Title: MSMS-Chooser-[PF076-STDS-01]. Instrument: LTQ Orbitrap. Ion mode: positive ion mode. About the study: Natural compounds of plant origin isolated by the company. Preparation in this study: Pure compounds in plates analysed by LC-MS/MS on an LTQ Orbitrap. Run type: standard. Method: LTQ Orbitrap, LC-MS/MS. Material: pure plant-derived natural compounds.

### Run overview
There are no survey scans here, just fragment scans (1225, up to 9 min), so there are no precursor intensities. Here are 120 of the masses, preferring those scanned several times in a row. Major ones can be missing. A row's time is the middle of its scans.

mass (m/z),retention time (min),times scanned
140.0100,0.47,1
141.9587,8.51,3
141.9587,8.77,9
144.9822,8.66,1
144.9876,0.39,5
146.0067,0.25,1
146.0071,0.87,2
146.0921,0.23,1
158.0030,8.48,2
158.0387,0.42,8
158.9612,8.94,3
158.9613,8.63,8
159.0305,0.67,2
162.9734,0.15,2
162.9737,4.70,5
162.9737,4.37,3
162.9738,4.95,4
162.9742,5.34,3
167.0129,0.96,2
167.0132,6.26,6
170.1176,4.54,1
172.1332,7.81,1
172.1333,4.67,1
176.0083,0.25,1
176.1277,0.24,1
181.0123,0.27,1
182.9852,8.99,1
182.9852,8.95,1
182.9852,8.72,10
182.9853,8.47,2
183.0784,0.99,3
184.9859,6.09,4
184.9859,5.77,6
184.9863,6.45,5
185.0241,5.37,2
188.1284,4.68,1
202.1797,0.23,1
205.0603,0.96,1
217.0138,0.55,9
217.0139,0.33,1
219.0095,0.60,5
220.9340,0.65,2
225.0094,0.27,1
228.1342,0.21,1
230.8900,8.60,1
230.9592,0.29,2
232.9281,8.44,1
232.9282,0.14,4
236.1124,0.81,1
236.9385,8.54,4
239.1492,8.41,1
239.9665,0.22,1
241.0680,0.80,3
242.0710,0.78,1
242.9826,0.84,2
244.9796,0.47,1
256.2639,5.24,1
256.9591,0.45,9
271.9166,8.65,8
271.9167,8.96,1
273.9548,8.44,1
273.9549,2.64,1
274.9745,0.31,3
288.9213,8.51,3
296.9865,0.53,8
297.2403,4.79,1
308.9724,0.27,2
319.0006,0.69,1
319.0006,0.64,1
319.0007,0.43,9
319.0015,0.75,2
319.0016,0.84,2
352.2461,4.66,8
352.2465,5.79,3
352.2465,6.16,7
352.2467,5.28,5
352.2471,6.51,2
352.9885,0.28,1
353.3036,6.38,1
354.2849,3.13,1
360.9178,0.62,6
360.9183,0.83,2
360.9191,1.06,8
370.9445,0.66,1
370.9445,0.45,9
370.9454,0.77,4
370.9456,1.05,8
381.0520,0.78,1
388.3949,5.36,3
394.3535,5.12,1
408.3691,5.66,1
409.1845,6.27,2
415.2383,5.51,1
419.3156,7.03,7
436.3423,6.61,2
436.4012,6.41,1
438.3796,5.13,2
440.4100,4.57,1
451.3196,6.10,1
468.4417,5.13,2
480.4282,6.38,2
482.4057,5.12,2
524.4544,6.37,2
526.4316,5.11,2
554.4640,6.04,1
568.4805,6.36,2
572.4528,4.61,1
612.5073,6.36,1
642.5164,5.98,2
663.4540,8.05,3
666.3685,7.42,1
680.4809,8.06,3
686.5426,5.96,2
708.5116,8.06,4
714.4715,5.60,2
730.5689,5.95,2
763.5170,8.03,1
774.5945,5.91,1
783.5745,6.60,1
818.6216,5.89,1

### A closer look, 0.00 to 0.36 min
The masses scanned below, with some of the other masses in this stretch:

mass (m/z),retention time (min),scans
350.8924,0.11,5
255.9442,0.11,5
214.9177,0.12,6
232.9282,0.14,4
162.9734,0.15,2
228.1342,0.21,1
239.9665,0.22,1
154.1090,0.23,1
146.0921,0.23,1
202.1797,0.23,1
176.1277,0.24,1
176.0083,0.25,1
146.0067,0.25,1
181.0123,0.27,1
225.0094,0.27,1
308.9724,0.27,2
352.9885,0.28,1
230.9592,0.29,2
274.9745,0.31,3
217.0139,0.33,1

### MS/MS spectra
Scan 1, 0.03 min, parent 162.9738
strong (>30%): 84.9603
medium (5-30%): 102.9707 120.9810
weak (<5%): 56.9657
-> Reads as inorganic or metal-containing ion.

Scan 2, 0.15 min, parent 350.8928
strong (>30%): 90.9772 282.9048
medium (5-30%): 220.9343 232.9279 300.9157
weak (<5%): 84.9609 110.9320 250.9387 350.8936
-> Reads as inorganic or metal-containing ion.

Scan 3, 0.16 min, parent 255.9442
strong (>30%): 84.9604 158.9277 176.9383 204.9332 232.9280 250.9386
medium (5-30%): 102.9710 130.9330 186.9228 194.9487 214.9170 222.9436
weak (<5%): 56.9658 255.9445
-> Reads as inorganic or metal-containing ion.

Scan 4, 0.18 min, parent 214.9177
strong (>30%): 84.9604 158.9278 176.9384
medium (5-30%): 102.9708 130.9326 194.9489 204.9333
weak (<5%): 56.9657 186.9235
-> Reads as inorganic or metal-containing ion.

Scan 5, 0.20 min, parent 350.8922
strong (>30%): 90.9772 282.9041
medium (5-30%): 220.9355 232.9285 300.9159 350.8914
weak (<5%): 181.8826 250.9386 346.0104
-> Reads as inorganic or metal-containing ion.

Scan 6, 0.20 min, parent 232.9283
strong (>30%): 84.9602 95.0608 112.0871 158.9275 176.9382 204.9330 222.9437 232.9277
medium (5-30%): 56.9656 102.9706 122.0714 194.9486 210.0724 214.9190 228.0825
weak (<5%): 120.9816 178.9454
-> Reads as inorganic or metal-containing ion.

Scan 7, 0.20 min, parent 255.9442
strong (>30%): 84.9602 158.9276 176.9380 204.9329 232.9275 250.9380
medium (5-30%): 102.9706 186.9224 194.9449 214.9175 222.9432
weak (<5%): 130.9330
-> Reads as inorganic or metal-containing ion.

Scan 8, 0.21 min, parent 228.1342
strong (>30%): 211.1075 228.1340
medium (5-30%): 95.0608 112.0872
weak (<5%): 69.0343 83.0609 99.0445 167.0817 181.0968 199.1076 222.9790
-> Ion C10H18N3O3+, likely [M+H]+ of C10H17N3O3; structure open.
Peaks: 228.1340 C10H18N3O3+ (precursor) | 211.1075 C10H15N2O3+ (NH3 lost) | 199.1076 C9H15N2O3+ (CH3N lost) | 181.0968 C9H13N2O2+ (CH5NO lost) | 112.0872 C5H10N3+ | 95.0608 C5H7N2+ | 83.0609 C4H7N2+ | 69.0343 C4H5O+
Candidates for C10H17N3O3 [M+H]+, with the chance of each: NCCc1cn(C2CC(O)C(CO)O2)cn1 (in silico) 0.10 | NCCc1cn(C2COC(CO)C2O)cn1 (in silico) 0.03 | something else 0.87

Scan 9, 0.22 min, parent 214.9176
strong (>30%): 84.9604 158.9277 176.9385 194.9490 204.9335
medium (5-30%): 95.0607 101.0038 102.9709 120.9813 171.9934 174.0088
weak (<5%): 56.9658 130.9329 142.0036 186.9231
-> Reads as inorganic or metal-containing ion.

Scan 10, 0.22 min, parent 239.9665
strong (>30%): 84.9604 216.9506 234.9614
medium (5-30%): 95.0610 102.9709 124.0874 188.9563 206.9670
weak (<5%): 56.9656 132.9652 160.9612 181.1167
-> Reads as inorganic or metal-containing ion.

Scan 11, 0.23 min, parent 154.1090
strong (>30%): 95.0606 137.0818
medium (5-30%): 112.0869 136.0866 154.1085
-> Ion C6H12N5+, likely [M+H]+ of C6H11N5; structure open.
Peaks: 154.1085 C6H12N5+ (precursor) | 137.0818 C6H9N4+ (NH3 lost) | 112.0869 C5H10N3+ (CH2N2 lost) | 95.0606 C5H7N2+ (CH5N3 lost)

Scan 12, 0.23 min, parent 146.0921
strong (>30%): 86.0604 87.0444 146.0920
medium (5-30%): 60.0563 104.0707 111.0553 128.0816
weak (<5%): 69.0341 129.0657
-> Neutral formula C5H11N3O2 ([M+H]+); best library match 4-guanidinobutanoic acid, SMILES N=C(N)NCCCC(=O)O.
Peaks: 146.0920 C5H12N3O2+ (precursor) | 129.0657 C5H9N2O2+ (NH3 lost) | 128.0816 C5H10N3O+ (H2O lost) | 111.0553 C5H7N2O+ (H2O + NH3 lost) | 104.0707 C4H10NO2+ (CH2N2 lost) | 87.0444 C4H7O2+ (piece *CCCC(=O)O) | 86.0604 C4H8NO+ (CH4N2O lost) | 69.0341 C4H5O+ (CH7N3O lost)

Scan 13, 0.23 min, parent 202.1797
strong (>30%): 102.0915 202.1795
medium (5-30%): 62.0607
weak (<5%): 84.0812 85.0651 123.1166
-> [M+H]+ of 4-Hydroxy-1-(2-hydroxyethyl)-2,2,6,6-tetramethylpiperidine (C11H23NO2); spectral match. C1(C)(C)CC(O)CC(C)(C)N1CCO.
Peaks: 202.1795 C11H24NO2+ (precursor) | 123.1166 C9H15+ | 102.0915 C5H12NO+ | 85.0651 C5H9O+ | 84.0812 C5H10N+ tetrahydropyridinium (piperidine type) | 62.0607 C2H8NO+

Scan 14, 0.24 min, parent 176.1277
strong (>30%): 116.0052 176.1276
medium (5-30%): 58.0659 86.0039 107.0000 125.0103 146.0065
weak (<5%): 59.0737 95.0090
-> Ion formula C8H18NO3+; adduct and structure open. Some main peaks are unassigned, so the spectrum may be mixed.

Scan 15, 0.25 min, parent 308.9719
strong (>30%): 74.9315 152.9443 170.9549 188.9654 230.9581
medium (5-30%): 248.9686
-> Reads as inorganic or metal-containing ion.

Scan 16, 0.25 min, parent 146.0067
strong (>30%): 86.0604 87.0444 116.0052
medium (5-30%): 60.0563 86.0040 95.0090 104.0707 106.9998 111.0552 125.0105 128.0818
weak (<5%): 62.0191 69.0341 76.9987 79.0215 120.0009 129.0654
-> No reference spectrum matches. Formula: undetermined.

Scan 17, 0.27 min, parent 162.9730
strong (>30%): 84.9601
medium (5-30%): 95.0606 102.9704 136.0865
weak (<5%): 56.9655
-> Reads as inorganic or metal-containing ion.

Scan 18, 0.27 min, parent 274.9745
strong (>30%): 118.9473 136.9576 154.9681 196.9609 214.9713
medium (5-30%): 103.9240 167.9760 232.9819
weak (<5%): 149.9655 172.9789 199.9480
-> Reads as inorganic or metal-containing ion.

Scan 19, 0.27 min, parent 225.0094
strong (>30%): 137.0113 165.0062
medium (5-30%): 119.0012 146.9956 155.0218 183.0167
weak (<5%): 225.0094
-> Best ion formula, uncertain: C7H10KN2O2S+.
Peaks: 225.0094 C7H10KN2O2S+ (precursor) | 165.0062 C5H6KN2O2+ (C2H4S lost) | 155.0218 C4H8KN2O2+ (C3H2S lost) | 146.9956 C5H4KN2O+ (C2H6OS lost) | 137.0113 C4H6KN2O+ (C3H4OS lost) | 119.0012 C4H4KN2+

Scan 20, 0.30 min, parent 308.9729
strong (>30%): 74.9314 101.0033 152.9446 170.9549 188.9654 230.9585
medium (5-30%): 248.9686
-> Reads as inorganic or metal-containing ion.

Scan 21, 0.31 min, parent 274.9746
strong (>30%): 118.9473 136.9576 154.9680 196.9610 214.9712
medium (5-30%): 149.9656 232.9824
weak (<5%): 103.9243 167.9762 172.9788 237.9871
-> Reads as inorganic or metal-containing ion.

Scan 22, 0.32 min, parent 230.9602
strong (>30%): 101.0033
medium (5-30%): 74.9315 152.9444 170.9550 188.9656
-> Reads as inorganic or metal-containing ion. A better scan would help confirm this.

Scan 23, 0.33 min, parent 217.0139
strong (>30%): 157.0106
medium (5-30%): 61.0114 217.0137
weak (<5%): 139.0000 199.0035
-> Best ion formula, uncertain: C6H10NaO5S+. The call may need more than this one scan.
Peaks: 217.0137 C6H10NaO5S+ (precursor) | 157.0106 C4H6NaO5+ (C2H4S lost) | 139.0000 C4H4NaO4+ (C2H6OS lost) | 61.0114 C2H5S+

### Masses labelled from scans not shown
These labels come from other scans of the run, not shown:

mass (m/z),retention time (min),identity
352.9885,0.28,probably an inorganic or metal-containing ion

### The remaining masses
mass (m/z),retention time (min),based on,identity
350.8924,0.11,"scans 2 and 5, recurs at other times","probably an inorganic or metal-containing ion (perhaps background, or a peak's tail)"
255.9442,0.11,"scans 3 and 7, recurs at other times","probably an inorganic or metal-containing ion (perhaps background, or a peak's tail)"
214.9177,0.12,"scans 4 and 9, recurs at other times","probably an inorganic or metal-containing ion (perhaps background, or a peak's tail)"
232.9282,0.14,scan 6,probably an inorganic or metal-containing ion
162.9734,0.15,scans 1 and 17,probably an inorganic or metal-containing ion
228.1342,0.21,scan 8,probably C10H17N3O3 [M+H]+
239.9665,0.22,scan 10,probably an inorganic or metal-containing ion
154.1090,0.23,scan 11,probably C6H11N5 [M+H]+
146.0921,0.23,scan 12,"putatively 4-guanidinobutanoic acid, C5H11N3O2 [M+H]+"
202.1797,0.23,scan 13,"putatively 4-Hydroxy-1-(2-hydroxyethyl)-2,2,6,6-tetramethylpiperidine, C11H23NO2 [M+H]+, usually a lab contaminant"
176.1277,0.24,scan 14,probably C8H18NO3+ (the spectrum may be mixed)
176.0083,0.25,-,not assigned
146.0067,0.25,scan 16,not assigned
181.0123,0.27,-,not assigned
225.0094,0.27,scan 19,tentatively C7H10KN2O2S+
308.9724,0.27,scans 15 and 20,probably an inorganic or metal-containing ion
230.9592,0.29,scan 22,probably an inorganic or metal-containing ion
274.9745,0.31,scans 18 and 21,probably an inorganic or metal-containing ion
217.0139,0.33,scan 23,tentatively C6H10NaO5S+